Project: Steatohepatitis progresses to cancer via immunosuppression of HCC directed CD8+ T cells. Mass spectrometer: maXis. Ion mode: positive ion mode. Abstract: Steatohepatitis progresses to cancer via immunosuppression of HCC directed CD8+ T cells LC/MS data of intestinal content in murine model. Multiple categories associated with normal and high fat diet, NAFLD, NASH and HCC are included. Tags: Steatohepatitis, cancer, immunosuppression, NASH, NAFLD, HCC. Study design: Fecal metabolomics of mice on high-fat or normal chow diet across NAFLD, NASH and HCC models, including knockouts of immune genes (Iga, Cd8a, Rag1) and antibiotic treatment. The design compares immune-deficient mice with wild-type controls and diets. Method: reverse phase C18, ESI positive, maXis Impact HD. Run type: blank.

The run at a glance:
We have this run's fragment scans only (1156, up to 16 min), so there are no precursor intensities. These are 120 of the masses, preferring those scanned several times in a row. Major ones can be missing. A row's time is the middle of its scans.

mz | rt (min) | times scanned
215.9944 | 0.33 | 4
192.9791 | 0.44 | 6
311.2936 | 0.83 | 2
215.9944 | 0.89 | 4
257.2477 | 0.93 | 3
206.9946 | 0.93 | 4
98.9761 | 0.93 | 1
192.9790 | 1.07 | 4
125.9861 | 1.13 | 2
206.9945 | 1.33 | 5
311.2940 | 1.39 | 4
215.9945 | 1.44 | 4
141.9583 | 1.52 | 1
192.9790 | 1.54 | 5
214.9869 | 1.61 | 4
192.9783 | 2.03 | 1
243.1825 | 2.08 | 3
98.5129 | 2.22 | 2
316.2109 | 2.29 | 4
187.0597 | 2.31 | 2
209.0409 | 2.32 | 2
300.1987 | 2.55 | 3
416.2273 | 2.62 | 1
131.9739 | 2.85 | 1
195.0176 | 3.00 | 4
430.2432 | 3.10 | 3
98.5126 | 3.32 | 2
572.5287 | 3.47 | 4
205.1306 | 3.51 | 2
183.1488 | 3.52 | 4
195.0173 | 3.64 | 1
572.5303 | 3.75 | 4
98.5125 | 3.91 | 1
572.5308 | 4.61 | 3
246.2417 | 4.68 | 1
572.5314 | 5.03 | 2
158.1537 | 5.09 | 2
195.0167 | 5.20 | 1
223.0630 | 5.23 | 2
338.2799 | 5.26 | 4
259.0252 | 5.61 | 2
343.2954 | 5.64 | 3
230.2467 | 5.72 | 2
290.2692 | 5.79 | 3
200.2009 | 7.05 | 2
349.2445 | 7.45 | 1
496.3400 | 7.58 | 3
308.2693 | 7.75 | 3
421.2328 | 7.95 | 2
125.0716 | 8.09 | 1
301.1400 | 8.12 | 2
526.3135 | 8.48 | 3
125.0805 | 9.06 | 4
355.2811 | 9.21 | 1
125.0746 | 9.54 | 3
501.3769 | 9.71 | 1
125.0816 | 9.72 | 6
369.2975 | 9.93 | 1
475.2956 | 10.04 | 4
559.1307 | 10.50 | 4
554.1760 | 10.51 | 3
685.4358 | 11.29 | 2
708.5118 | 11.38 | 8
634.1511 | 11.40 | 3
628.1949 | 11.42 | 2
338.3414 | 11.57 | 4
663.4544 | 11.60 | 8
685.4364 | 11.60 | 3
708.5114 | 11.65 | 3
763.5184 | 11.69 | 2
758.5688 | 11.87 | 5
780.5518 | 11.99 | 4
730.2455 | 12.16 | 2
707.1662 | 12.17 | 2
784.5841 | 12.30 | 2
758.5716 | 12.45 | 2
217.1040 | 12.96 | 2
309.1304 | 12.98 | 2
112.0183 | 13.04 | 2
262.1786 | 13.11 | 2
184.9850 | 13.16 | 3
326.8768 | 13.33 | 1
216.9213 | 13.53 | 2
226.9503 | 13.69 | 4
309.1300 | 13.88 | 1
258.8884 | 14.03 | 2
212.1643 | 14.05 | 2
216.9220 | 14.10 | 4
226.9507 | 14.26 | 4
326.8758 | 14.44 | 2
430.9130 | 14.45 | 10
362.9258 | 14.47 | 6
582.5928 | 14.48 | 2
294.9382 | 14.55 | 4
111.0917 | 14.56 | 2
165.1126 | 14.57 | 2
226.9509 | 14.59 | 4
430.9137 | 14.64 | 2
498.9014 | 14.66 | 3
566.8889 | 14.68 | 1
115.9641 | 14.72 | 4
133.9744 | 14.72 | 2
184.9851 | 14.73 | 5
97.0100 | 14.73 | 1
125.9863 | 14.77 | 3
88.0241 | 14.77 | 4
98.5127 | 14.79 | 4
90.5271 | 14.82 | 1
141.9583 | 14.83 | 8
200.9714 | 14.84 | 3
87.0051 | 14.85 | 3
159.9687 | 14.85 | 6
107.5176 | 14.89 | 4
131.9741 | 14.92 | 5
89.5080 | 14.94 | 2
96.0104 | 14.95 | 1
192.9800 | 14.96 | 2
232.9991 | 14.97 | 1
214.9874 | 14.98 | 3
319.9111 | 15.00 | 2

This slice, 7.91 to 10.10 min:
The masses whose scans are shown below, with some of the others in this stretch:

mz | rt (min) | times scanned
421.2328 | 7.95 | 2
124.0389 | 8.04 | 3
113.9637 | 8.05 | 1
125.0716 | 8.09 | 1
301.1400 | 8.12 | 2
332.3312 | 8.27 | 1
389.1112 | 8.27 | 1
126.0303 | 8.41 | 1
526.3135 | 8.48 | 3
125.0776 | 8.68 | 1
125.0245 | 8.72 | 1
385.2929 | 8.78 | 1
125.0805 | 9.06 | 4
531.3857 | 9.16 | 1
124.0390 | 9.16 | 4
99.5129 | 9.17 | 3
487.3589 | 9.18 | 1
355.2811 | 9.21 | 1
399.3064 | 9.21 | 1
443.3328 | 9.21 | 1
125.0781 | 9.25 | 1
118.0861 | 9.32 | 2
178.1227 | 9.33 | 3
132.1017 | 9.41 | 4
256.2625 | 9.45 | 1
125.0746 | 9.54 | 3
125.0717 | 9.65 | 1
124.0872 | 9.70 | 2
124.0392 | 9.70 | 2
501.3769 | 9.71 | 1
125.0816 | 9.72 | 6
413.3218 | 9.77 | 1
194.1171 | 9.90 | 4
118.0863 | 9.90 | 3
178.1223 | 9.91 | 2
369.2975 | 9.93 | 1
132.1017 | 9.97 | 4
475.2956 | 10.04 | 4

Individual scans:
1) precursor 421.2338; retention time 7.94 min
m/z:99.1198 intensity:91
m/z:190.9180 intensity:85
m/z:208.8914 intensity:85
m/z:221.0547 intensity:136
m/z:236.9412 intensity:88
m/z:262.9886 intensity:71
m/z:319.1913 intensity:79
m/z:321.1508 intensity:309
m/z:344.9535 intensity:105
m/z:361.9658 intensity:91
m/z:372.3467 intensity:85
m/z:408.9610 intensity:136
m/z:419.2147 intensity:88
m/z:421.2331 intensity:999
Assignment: Best ion formula, uncertain: C18H39NaO7P+.

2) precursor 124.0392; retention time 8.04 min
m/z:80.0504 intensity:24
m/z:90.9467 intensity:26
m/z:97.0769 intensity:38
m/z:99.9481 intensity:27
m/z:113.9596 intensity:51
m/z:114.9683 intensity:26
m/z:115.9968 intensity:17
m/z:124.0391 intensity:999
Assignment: Ion formula C6H6NO2+; adduct and structure open. This scan alone may not settle the call.

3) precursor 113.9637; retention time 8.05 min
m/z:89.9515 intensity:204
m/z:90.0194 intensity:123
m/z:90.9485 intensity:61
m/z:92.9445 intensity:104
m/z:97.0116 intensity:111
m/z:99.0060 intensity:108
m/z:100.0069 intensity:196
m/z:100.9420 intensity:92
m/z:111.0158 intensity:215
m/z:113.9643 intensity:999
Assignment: Probably not a sample metabolite as such: iron adduct ion, FeC2H4NO+. This scan alone may not settle the call.

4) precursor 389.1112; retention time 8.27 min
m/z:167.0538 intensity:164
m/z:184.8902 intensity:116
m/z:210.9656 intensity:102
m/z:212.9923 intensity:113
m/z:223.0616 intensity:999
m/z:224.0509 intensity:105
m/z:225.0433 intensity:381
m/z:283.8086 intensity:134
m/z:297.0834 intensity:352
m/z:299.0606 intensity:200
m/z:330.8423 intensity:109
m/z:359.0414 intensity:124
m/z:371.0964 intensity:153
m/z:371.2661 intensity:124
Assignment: Formula: undetermined. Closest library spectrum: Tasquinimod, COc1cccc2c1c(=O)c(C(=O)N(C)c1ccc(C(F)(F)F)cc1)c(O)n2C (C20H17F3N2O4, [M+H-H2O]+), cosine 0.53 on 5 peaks; too weak to name it.

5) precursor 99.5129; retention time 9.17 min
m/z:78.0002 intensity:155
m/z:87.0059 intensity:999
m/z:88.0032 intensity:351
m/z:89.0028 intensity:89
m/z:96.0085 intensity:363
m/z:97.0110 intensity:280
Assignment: Formula: undetermined. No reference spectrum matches.

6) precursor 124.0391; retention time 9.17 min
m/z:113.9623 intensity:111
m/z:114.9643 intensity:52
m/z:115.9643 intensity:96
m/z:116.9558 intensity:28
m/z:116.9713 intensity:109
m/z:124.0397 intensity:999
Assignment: Best ion formula, uncertain: C6H6NO2+. This scan alone may not settle the call.

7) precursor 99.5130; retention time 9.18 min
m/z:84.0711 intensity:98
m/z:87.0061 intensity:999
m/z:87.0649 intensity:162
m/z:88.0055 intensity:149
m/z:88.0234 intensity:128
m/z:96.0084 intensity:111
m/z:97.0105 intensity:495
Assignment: Formula: undetermined. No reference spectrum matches.

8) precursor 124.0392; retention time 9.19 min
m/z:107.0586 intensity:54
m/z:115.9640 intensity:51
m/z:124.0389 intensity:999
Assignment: Best ion formula, uncertain: C6H6NO2+. This scan alone may not settle the call.

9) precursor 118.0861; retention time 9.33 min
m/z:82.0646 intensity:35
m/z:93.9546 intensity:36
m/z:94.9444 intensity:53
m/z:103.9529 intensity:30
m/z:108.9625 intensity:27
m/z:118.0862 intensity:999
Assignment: Best ion formula, uncertain: C5H12NO2+.

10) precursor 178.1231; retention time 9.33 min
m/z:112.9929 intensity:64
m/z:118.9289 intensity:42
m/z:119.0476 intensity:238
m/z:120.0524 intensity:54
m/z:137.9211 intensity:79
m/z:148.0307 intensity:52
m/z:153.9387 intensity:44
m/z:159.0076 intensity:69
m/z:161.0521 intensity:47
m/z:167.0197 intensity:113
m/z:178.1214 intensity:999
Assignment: Best ion formula, uncertain: C11H16NO+. This scan alone may not settle the call.

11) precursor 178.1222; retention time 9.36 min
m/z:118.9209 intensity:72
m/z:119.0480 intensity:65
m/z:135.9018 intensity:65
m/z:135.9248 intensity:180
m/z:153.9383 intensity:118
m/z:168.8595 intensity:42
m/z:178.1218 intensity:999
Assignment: Ion formula C11H16NO+; adduct and structure open. This scan alone may not settle the call.

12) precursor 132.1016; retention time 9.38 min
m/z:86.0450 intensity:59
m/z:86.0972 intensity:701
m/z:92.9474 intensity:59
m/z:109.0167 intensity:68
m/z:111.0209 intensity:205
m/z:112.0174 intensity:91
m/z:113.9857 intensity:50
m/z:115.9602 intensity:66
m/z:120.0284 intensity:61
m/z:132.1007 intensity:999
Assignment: Tentatively Leucine, CC(C)CC(N)C(=O)O or a related isomer (C6H13NO2, [M+H]+). Likely class: Carboxylic acids and derivatives.
Annotated peaks: 86.0972 = C5H12N+ (CH2O2 lost); 132.1007 = C6H14NO2+ precursor

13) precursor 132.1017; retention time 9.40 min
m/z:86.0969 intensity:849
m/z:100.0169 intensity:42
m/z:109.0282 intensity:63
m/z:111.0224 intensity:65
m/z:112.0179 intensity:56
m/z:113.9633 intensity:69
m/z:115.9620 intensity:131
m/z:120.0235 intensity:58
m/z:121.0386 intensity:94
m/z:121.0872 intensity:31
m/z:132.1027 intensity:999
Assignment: Tentatively Leucine, CC(C)CC(N)C(=O)O or a related isomer (C6H13NO2, [M+H]+). This scan alone may not settle the call.
Annotated peaks: 86.0969 = C5H12N+ (CH2O2 lost); 132.1027 = C6H14NO2+ precursor

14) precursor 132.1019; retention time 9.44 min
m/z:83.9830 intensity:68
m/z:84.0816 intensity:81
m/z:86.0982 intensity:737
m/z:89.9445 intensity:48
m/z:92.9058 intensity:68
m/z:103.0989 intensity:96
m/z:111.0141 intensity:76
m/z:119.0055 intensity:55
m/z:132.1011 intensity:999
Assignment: C6H14NO2+; most likely C6H13NO2 as [M+H]+. No structure assigned.

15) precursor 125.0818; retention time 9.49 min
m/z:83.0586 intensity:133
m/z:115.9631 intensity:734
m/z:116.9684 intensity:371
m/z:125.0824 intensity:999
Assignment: Best ion formula, uncertain: C5H9N4+. This scan alone may not settle the call.

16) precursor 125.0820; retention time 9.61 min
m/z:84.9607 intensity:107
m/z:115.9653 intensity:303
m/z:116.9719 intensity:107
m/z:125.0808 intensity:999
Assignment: Best ion formula, uncertain: C5H9N4+. This scan alone may not settle the call.

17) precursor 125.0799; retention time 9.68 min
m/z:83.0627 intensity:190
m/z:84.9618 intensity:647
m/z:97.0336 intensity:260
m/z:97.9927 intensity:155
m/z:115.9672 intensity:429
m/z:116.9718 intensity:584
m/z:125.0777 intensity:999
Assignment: Reads as inorganic or metal-containing ion. This scan alone may not settle the call.

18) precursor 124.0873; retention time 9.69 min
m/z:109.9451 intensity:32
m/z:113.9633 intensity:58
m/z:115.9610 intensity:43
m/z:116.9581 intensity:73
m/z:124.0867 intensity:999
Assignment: Best ion formula, uncertain: C6H10N3+. This scan alone may not settle the call.

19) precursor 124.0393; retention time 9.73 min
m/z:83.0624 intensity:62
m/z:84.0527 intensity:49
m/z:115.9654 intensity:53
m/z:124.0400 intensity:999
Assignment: Ion formula C6H6NO2+; adduct and structure open. This scan alone may not settle the call.

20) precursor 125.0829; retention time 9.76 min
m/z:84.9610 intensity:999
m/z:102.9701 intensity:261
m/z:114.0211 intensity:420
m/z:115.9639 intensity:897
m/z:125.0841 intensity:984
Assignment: Best ion formula, uncertain: C5H9N4+. This scan alone may not settle the call.

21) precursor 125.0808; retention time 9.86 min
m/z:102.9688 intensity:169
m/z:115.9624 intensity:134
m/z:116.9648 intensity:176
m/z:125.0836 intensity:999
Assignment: Reads as inorganic or metal-containing ion. This scan alone may not settle the call.

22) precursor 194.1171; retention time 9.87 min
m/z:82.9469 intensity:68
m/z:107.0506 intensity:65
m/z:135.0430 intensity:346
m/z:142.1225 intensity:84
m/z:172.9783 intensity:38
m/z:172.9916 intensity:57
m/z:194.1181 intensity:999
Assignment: Best ion formula, uncertain: C11H16NO2+.
Annotated peaks: 107.0506 = C7H7O+ (C4H9NO lost); 135.0430 = C8H7O2+ (C3H9N lost); 194.1181 = C11H16NO2+ precursor

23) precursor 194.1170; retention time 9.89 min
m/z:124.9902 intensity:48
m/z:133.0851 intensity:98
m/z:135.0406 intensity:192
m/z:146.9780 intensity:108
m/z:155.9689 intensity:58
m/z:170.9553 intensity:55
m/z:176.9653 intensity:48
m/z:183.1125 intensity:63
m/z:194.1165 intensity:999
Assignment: Ion formula C11H16NO2+; adduct and structure open. This scan alone may not settle the call.

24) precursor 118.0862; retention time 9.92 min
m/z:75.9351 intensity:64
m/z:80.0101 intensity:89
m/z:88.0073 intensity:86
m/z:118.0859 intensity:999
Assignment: Best ion formula, uncertain: C5H12NO2+.

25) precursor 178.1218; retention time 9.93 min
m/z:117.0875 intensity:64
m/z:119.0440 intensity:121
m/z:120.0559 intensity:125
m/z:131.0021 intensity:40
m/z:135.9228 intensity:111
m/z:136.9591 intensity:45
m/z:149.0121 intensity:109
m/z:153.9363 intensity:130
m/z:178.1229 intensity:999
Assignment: Ion formula C11H16NO+; adduct and structure open. This scan alone may not settle the call.

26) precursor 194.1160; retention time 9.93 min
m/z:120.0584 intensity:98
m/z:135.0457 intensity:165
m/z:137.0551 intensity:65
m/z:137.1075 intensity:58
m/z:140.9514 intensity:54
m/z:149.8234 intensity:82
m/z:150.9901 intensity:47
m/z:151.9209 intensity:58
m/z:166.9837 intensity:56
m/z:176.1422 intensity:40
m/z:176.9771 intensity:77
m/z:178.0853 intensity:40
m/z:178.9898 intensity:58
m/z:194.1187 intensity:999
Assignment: Ion formula C11H16NO2+; adduct and structure open. This scan alone may not settle the call.

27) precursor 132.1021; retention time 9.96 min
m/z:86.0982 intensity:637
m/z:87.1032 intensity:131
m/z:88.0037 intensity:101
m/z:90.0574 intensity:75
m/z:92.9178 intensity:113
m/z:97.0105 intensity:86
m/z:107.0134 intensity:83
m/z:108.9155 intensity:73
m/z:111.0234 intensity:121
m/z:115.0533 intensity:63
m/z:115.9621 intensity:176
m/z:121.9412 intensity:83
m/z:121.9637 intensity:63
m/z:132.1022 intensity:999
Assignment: Ion formula C6H14NO2+; adduct and structure open.

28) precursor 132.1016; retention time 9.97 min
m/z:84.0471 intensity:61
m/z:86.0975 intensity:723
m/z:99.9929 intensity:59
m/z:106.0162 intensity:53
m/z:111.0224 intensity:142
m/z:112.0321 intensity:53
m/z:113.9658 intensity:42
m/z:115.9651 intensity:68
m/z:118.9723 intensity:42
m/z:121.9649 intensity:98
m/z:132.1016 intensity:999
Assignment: C6H14NO2+; most likely C6H13NO2 as [M+H]+. No structure assigned. Likely class: Carboxylic acids and derivatives. This scan alone may not settle the call.
Annotated peaks: 86.0975 = C5H12N+ (CH2O2 lost); 132.1016 = C6H14NO2+ precursor
Structure candidates for C6H13NO2 [M+H]+, most likely first: Leucine, CC(C)CC(N)C(=O)O: 0.19; Isoleucine, CCC(C)C(N)C(=O)O: 0.05; not listed: 0.76

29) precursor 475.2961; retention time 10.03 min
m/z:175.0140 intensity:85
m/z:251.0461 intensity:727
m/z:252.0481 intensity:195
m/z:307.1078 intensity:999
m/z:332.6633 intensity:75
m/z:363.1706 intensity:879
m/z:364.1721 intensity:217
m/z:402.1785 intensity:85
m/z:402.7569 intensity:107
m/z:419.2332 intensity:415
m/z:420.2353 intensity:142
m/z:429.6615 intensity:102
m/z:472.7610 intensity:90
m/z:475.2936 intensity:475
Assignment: Best ion formula, uncertain: C28H44O4P+. This scan alone may not settle the call.
Annotated peaks: 175.0140 = C6H8O4P+; 251.0461 = C12H12O4P+; 307.1078 = C16H20O4P+; 363.1706 = C20H28O4P+; 419.2332 = C24H36O4P+ (C4H8 lost); 475.2936 = C28H44O4P+ precursor
Structure candidates for C28H43O4P [M+H]+, most likely first: CC(C)(C)CC(C)(C)c1ccc(OP(=O)(O)Oc2ccc(C(C)(C)CC(C)(C)C)cc2)cc1: 0.16; bis(2,4-ditert-butylphenyl) hydrogen phosphate, CC(C)(C)c1ccc(OP(=O)(O)Oc2ccc(C(C)(C)C)cc2C(C)(C)C)c(C(C)(C)C)c1: 0.05; 2-hexyldecyl diphenyl phosphate, CCCCCCCCC(CCCCCC)COP(=O)(Oc1ccccc1)Oc1ccccc1: 0.05; bis(4-octylphenyl) hydrogen phosphate, CCCCCCCCc1ccc(OP(=O)(O)Oc2ccc(CCCCCCCC)cc2)cc1: 0.04; not listed: 0.70

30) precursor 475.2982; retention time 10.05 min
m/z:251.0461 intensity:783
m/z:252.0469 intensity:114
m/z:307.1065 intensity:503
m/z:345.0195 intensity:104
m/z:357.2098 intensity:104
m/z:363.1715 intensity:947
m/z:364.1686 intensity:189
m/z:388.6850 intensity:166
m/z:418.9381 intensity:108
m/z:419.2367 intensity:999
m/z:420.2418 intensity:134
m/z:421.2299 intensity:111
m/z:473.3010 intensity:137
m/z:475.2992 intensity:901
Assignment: Best ion formula, uncertain: C28H44O4P+.
Annotated peaks: 251.0461 = C12H12O4P+; 307.1065 = C16H20O4P+; 363.1715 = C20H28O4P+; 419.2367 = C24H36O4P+ (C4H8 lost); 475.2992 = C28H44O4P+ precursor
Structure candidates for C28H43O4P [M+H]+, most likely first: CC(C)(C)CC(C)(C)c1ccc(OP(=O)(O)Oc2ccc(C(C)(C)CC(C)(C)C)cc2)cc1: 0.14; bis(2,4-ditert-butylphenyl) hydrogen phosphate, CC(C)(C)c1ccc(OP(=O)(O)Oc2ccc(C(C)(C)C)cc2C(C)(C)C)c(C(C)(C)C)c1: 0.04; not listed: 0.82

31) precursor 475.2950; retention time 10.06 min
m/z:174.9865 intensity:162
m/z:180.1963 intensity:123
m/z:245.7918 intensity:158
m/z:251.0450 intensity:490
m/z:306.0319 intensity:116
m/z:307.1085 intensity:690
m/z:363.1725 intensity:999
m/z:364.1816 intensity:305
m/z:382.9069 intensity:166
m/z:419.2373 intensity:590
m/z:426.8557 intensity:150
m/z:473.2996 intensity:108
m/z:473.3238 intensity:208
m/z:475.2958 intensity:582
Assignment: Tentatively bis(2,4-ditert-butylphenyl) hydrogen phosphate, CC(C)(C)c1ccc(OP(=O)(O)Oc2ccc(C(C)(C)C)cc2C(C)(C)C)c(C(C)(C)C)c1 (C28H43O4P, [M+H]+). Likely class: Organic phosphoric acids and derivatives. This scan alone may not settle the call.
Annotated peaks: 251.0450 = C12H12O4P+; 307.1085 = C16H20O4P+; 363.1725 = C20H28O4P+; 419.2373 = C24H36O4P+ (C4H8 lost); 475.2958 = C28H44O4P+ precursor
Structure candidates for C28H43O4P [M+H]+, most likely first: bis(2,4-ditert-butylphenyl) hydrogen phosphate, CC(C)(C)c1ccc(OP(=O)(O)Oc2ccc(C(C)(C)C)cc2C(C)(C)C)c(C(C)(C)C)c1: 0.54; not listed: 0.46

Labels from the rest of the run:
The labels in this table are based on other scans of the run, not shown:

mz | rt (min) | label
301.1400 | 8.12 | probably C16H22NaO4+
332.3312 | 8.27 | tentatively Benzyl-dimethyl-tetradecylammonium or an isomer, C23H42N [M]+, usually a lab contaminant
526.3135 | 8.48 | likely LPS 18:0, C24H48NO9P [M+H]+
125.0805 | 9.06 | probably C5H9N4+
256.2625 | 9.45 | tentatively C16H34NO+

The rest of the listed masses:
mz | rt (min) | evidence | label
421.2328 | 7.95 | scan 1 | tentatively C18H39NaO7P+
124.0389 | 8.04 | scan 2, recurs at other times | probably C6H6NO2+ (perhaps background, or a peak's tail)
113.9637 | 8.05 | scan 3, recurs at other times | probably an iron adduct ion (perhaps background, or a peak's tail)
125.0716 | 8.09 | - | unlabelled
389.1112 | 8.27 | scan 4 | unlabelled
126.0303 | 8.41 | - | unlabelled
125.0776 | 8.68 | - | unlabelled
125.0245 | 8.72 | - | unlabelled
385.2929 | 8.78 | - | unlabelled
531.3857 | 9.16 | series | probably a PEG-type polymer or detergent, one of a series with steps of C2H4O
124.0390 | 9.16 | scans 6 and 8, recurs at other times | tentatively C6H6NO2+ (perhaps background, or a peak's tail)
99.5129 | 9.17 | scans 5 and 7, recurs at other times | unlabelled (perhaps background, or a peak's tail)
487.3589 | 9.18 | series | probably a PEG-type polymer or detergent, one of a series with steps of C2H4O
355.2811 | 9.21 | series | probably a PEG-type polymer or detergent, one of a series with steps of C2H4O
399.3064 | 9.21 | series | probably a PEG-type polymer or detergent, one of a series with steps of C2H4O
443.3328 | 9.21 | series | probably a PEG-type polymer or detergent, one of a series with steps of C2H4O
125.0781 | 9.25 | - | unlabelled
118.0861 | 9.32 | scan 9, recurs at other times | tentatively C5H12NO2+ (perhaps background, or a peak's tail)
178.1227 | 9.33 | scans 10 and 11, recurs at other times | tentatively C11H16NO+ (perhaps background, or a peak's tail)
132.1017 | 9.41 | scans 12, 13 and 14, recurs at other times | tentatively Leucine or an isomer, C6H13NO2 [M+H]+ (perhaps background, or a peak's tail)
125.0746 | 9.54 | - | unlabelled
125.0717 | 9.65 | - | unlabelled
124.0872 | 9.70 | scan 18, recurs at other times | tentatively C6H10N3+ (perhaps background, or a peak's tail)
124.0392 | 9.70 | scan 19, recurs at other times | probably C6H6NO2+ (perhaps background, or a peak's tail)
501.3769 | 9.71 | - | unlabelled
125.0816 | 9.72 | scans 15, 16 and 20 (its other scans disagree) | tentatively C5H9N4+
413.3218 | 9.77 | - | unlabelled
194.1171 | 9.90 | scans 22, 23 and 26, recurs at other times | tentatively C11H16NO2+ (perhaps background, or a peak's tail)
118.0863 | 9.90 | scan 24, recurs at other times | tentatively C5H12NO2+ (perhaps background, or a peak's tail)
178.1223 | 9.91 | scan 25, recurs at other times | probably C11H16NO+ (perhaps background, or a peak's tail)
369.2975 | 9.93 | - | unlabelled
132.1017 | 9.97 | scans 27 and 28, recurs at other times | probably C6H13NO2 [M+H]+ (perhaps background, or a peak's tail)
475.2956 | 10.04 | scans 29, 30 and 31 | tentatively bis(2,4-ditert-butylphenyl) hydrogen phosphate, C28H43O4P [M+H]+, usually a lab contaminant